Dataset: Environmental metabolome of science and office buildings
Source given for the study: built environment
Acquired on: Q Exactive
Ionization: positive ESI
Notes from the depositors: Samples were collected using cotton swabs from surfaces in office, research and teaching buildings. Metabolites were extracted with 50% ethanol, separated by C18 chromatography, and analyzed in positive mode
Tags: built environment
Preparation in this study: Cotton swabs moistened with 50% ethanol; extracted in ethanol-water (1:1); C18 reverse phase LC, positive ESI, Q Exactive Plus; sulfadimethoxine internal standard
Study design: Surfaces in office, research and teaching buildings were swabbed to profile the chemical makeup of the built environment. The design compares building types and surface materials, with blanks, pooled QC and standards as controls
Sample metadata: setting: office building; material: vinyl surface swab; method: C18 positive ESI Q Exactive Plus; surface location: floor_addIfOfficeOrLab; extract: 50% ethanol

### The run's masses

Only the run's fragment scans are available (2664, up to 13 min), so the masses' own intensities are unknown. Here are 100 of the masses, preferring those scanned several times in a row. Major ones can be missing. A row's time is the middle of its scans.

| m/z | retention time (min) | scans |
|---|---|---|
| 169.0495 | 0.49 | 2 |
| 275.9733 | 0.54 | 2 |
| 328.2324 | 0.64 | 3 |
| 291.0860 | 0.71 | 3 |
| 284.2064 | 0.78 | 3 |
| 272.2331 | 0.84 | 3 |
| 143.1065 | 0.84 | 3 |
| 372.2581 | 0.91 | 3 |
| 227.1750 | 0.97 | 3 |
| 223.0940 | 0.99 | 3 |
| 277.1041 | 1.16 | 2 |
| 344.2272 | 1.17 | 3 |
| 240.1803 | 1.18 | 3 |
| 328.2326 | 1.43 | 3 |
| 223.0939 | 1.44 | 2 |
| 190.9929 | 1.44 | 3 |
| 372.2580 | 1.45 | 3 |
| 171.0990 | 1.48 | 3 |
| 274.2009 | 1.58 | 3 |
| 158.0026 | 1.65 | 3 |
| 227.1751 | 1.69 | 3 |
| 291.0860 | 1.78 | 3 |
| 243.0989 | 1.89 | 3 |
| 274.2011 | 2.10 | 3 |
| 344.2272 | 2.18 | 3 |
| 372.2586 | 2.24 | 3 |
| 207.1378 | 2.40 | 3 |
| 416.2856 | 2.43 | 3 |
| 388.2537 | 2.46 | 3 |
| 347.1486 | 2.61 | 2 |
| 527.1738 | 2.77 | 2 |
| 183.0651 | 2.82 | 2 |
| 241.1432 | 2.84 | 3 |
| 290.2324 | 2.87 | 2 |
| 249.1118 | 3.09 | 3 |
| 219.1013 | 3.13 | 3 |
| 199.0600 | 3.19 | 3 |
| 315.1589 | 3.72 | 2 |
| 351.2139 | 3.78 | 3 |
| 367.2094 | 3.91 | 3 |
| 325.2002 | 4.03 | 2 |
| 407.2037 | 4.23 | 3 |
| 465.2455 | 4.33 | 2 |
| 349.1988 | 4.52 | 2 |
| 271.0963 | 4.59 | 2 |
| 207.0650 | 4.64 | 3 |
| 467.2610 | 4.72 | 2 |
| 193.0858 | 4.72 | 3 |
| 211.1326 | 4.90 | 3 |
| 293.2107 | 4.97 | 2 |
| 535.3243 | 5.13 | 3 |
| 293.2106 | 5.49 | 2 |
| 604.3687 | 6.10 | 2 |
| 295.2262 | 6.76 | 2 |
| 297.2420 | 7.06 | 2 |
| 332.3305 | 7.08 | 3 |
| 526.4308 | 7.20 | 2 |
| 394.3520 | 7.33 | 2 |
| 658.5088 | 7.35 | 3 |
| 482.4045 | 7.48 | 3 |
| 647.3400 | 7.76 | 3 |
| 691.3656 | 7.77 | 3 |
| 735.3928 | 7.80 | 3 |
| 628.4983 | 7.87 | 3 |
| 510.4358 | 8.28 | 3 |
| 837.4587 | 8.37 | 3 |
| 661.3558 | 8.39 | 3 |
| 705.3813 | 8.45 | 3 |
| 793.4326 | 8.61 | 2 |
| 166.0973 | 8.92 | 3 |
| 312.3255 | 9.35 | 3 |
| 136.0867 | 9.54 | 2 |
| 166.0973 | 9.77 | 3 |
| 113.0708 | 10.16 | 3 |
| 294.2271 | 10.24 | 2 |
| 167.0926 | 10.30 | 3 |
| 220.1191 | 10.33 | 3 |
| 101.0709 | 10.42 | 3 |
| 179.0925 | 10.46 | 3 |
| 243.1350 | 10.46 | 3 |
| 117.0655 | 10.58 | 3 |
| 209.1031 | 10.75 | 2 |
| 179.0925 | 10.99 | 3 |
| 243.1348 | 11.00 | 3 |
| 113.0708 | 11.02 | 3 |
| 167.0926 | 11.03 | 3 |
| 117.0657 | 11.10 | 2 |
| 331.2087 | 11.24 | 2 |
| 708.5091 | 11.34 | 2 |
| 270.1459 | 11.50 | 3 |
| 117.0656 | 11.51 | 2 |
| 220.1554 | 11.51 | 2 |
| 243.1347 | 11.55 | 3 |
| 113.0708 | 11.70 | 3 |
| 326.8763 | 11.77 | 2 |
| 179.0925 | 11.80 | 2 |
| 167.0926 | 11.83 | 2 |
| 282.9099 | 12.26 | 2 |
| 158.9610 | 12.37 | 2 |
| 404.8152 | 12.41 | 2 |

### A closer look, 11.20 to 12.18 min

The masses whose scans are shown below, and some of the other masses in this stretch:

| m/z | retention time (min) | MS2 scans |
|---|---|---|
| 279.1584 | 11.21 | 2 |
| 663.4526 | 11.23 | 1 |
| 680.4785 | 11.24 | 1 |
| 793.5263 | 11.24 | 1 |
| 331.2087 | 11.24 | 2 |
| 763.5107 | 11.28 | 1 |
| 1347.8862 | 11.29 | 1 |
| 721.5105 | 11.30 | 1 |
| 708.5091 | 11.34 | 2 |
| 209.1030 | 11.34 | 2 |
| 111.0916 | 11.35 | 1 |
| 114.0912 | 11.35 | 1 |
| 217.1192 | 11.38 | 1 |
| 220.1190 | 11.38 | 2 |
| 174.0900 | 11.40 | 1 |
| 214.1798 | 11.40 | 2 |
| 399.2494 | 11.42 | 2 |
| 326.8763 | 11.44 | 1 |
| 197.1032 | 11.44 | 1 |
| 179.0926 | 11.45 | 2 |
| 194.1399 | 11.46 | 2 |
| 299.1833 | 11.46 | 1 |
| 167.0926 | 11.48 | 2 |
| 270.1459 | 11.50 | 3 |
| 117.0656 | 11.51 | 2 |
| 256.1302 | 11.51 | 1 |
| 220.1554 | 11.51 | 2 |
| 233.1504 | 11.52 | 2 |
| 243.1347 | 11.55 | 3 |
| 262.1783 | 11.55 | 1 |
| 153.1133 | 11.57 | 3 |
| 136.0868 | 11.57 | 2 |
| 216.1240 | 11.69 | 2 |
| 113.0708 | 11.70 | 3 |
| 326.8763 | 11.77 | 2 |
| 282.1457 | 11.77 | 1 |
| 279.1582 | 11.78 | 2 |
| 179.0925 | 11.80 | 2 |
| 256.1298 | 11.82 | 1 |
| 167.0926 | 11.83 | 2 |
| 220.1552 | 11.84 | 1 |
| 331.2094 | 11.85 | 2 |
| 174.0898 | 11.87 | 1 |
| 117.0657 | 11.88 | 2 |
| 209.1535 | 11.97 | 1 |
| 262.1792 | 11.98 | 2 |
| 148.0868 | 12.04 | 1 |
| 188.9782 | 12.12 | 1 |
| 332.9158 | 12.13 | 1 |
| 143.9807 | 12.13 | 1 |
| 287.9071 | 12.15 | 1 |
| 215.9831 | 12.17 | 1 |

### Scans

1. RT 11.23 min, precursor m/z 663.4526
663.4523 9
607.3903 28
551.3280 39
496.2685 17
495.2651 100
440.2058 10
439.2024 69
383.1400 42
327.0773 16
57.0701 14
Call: C42H63O4P, seen as [M+H]+. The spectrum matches Tris(2,4-di-tert-butylphenyl)phosphate, CC(C)(C)c1ccc(OP(=O)(Oc2ccc(C(C)(C)C)cc2C(C)(C)C)Oc2ccc(C(C)(C)C)cc2C(C)(C)C)c(C(C)(C)C)c1 (MSI level 2).
Fragment ions:
- 327.0773: C18H16O4P+
- 383.1400: C22H24O4P+
- 439.2024: C26H32O4P+
- 495.2651: C30H40O4P+ (C12H24 lost)
- 551.3280: C34H48O4P+ (C8H16 lost)
- 607.3903: C38H56O4P+ (C4H8 lost)
- 663.4523: C42H64O4P+ (precursor)

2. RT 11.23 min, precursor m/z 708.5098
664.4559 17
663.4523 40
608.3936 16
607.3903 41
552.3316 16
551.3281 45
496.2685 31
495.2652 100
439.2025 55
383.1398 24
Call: Losses from the precursor: C2H7N to 663.4523.

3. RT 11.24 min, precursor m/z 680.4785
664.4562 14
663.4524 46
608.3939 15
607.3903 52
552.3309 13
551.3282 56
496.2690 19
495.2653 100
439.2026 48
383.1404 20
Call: Appears at about the same time as scan 1, and the two masses fit one molecule, C42H63O4P, as [M+H]+ there and [M+NH4]+ here. [M+NH4]+ of C42H63O4P, probably Tris(2,4-di-tert-butylphenyl)phosphate, CC(C)(C)c1ccc(OP(=O)(Oc2ccc(C(C)(C)C)cc2C(C)(C)C)Oc2ccc(C(C)(C)C)cc2C(C)(C)C)c(C(C)(C)C)c1. (p = 0.86).
Fragment ions:
- 383.1404: C22H24O4P+
- 439.2026: C26H32O4P+
- 495.2653: C30H40O4P+ (C12H27N lost)
- 551.3282: C34H48O4P+ (C8H19N lost)
- 607.3903: C38H56O4P+ (C4H11N lost)
- 663.4524: C42H64O4P+ (NH3 lost)
Possible structures for C42H63O4P [M+NH4]+ (probability):
- Tris(2,4-di-tert-butylphenyl)phosphate, CC(C)(C)c1ccc(OP(=O)(Oc2ccc(C(C)(C)C)cc2C(C)(C)C)Oc2ccc(C(C)(C)C)cc2C(C)(C)C)c(C(C)(C)C)c1 (86%)
- none of these (14%)

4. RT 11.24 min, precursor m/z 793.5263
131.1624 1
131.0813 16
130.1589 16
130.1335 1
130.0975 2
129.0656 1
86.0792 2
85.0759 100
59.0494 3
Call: Fragments with one fitting formula: 131.0813 C5H11N2O2+, 130.1589 C8H20N+, 85.0759 C4H9N2+.

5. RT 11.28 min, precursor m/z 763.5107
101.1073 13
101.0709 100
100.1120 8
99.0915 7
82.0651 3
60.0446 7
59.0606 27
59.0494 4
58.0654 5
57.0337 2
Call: Fragments with one fitting formula: 101.1073 C5H13N2+, 101.0709 C4H9N2O+, 100.1120 C6H14N+, 99.0915 C5H11N2+, 60.0446 C2H6NO+, 59.0606 C2H7N2+.

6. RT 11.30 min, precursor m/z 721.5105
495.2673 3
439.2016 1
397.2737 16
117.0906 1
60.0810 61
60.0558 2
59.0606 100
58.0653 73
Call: Fragments with one fitting formula: 60.0810 C3H10N+, 59.0606 C2H7N2+, 58.0653 C3H8N+. Formula candidates: C39H69N4O8+ 0.29.

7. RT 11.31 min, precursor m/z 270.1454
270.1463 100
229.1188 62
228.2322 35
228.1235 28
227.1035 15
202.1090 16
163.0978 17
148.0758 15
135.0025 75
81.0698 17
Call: Fragments with one fitting formula: 163.0978 C8H11N4+, 81.0698 C6H9+.

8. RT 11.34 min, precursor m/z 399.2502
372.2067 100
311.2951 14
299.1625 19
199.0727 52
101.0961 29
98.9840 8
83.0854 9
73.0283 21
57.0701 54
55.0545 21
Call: C18H39O7P, seen as [M+H]+; assigned to Tri(butoxyethyl)phosphate, CCCCOCCOP(=O)(OCCOCCCC)OCCOCCCC. (p = 0.94). Likely class: Organic phosphoric acids and derivatives.
Fragment ions:
- 55.0545: C4H7+
- 57.0701: C4H9+
- 73.0283: C3H5O2+
- 83.0854: C6H11+
- 98.9840: H4O4P+
- 101.0961: C6H13O+
- 199.0727: C6H16O5P+
Possible structures for C18H39O7P [M+H]+ (probability):
- Tri(butoxyethyl)phosphate, CCCCOCCOP(=O)(OCCOCCCC)OCCOCCCC (94%)
- none of these (6%)

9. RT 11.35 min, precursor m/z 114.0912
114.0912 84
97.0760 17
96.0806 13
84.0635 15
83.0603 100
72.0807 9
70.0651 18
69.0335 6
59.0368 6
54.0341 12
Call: Likely formula C6H11NO ([M+H]+, ion C6H12NO+).

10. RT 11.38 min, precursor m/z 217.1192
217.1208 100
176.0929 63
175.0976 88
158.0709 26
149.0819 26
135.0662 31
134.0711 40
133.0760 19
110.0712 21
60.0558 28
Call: Best ion formula, uncertain: C10H13N6+. (p = 0.74).
Fragment ions:
- 110.0712: C5H8N3+ (C5H5N3 lost)
- 133.0760: C8H9N2+ (C2H4N4 lost)
- 134.0711: C7H8N3+ (C3H5N3 lost)
- 135.0662: C6H7N4+ (C4H6N2 lost)
- 149.0819: C7H9N4+ (C3H4N2 lost)
- 158.0709: C9H8N3+ (CH5N3 lost)
- 175.0976: C9H11N4+ (CH2N2 lost)
- 176.0929: C8H10N5+ (C2H3N lost)
- 217.1208: C10H13N6+ (precursor)

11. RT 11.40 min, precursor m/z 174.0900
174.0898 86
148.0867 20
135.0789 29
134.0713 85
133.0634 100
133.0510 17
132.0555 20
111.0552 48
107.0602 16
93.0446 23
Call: Fragments with one fitting formula: 134.0713 C7H8N3+, 133.0510 C6H5N4+, 132.0555 C7H6N3+, 107.0602 C6H7N2+.

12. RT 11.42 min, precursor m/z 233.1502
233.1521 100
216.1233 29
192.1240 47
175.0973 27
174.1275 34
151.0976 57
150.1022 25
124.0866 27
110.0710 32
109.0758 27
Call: Best ion formula, uncertain: C11H17N6+. This ion alone may not settle the call. (p = 0.88).
Fragment ions:
- 109.0758: C6H9N2+ (C5H8N4 lost)
- 110.0710: C5H8N3+ (C6H9N3 lost)
- 124.0866: C6H10N3+ (C5H7N3 lost)
- 150.1022: C8H12N3+ (C3H5N3 lost)
- 151.0976: C7H11N4+ (C4H6N2 lost)
- 175.0973: C9H11N4+ (C2H6N2 lost)
- 192.1240: C9H14N5+ (C2H3N lost)
- 216.1233: C11H14N5+ (NH3 lost)
- 233.1521: C11H17N6+ (precursor)

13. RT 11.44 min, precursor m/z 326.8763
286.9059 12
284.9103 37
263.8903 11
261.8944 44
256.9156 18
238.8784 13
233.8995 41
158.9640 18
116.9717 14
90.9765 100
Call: Likely inorganic or metal-containing ion. (p = 0.80)

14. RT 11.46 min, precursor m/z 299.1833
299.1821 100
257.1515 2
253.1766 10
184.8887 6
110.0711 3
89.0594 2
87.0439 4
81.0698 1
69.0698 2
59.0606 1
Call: Fragments with one fitting formula: 110.0711 C5H8N3+, 89.0594 C4H9O2+, 87.0439 C4H7O2+, 81.0698 C6H9+, 69.0698 C5H9+, 59.0606 C2H7N2+. Often a marker: 110.0711 (histidine immonium), 89.0594 (polyethylene glycol unit); isomers are possible.

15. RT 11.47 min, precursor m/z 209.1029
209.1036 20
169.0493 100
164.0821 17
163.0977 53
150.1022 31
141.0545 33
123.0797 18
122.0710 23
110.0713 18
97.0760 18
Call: Best ion formula, uncertain: C9H13N4O2+. A better scan would help confirm this. (p = 0.76).
Fragment ions:
- 97.0760: C5H9N2+ (C4H4N2O2 lost)
- 110.0713: C5H8N3+ (C4H5NO2 lost)
- 122.0710: C6H8N3+ (C3H5NO2 lost)
- 150.1022: C8H12N3+ (CHNO2 lost)
- 163.0977: C8H11N4+ (CH2O2 lost)
- 164.0821: C8H10N3O+ (CH3NO lost)
- 209.1036: C9H13N4O2+ (precursor)

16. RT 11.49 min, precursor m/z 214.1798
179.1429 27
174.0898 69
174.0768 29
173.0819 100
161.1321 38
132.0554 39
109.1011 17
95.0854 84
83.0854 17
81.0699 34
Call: Likely formula C12H20O2 ([M+NH4]+, ion C12H24NO2+).

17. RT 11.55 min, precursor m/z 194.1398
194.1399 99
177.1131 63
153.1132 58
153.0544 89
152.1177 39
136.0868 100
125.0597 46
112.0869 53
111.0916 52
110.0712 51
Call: Best ion formula, uncertain: C9H16N5+. (p = 0.88).
Fragment ions:
- 110.0712: C5H8N3+ (C4H8N2 lost)
- 111.0916: C6H11N2+ (C3H5N3 lost)
- 112.0869: C5H10N3+ (C4H6N2 lost)
- 136.0868: C7H10N3+ (C2H6N2 lost)
- 152.1177: C8H14N3+ (CH2N2 lost)
- 153.1132: C7H13N4+ (C2H3N lost)
- 194.1399: C9H16N5+ (precursor)

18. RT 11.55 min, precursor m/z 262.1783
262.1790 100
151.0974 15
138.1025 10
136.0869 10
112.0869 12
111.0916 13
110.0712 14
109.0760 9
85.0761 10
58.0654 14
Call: Fragments with one fitting formula: 151.0974 C7H11N4+, 112.0869 C5H10N3+, 111.0916 C6H11N2+, 85.0761 C4H9N2+, 58.0654 C3H8N+.

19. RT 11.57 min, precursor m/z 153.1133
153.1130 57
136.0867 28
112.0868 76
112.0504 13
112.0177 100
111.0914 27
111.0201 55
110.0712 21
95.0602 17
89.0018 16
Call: Ion formula C7H13N4+; adduct and structure open.

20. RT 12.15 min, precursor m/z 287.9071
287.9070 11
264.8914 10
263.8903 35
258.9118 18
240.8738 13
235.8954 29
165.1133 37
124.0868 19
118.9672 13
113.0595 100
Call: Likely inorganic or metal-containing ion. (p = 0.80)

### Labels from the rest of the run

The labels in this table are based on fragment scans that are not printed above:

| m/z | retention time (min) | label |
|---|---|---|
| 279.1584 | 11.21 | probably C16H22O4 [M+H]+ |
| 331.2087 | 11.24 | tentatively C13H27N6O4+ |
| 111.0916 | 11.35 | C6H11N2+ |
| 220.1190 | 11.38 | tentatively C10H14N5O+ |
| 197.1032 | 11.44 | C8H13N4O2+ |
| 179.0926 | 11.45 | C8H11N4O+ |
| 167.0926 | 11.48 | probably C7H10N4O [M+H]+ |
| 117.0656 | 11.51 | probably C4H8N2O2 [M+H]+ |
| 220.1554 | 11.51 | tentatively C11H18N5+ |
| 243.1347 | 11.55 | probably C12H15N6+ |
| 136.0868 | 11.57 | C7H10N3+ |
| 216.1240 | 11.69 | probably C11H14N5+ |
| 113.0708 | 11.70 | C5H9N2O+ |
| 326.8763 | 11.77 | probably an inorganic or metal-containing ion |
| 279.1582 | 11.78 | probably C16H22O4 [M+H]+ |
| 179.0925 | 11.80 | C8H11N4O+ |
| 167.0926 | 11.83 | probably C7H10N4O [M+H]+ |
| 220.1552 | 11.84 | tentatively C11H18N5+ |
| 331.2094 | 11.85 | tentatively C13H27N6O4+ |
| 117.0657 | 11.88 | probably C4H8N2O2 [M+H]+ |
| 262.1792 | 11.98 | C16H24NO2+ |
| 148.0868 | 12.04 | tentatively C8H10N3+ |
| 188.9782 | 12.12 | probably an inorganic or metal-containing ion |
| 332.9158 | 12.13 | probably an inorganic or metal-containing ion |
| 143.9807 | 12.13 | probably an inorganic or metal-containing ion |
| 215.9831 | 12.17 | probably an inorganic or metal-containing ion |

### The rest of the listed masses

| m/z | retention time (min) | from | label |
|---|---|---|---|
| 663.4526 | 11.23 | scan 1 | putatively Tris(2,4-di-tert-butylphenyl)phosphate, C42H63O4P [M+H]+, usually a lab contaminant |
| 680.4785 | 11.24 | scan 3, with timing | probably [M+NH4]+ of the molecule that gives 663.4526 (putatively Tris(2,4-di-tert-butylphenyl)phosphate), usually a lab contaminant |
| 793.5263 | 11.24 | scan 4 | unassigned |
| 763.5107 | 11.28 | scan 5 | unassigned |
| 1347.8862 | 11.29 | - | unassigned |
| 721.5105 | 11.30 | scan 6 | unassigned |
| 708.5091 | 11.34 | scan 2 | unassigned |
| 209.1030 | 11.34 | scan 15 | tentatively C9H13N4O2+ |
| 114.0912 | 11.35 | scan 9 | probably C6H11NO [M+H]+ |
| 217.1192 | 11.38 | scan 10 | tentatively C10H13N6+ |
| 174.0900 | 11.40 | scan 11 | unassigned |
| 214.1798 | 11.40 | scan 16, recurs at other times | probably C12H20O2 [M+NH4]+ (perhaps background, or a peak's tail) |
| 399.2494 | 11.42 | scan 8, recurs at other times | Tri(butoxyethyl)phosphate, C18H39O7P [M+H]+, usually a lab contaminant (perhaps background, or a peak's tail) |
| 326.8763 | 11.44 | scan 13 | probably an inorganic or metal-containing ion |
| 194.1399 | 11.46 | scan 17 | tentatively C9H16N5+ |
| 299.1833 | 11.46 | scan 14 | unassigned |
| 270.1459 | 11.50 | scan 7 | unassigned |
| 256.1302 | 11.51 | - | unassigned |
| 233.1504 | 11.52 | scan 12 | tentatively C11H17N6+ |
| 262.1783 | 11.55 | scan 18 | unassigned |
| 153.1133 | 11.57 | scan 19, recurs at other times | probably C7H13N4+ (perhaps background, or a peak's tail) |
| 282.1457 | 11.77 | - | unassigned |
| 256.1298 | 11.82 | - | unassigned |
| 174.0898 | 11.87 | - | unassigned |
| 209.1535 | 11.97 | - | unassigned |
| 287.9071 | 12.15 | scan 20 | probably an inorganic or metal-containing ion |

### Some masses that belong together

- At 11.23 min, 2 masses probably come from one molecule, putatively Tris(2,4-di-tert-butylphenyl)phosphate (C42H63O4P), usually a lab contaminant: 663.4526 [M+H]+ and 680.4785 [M+NH4]+.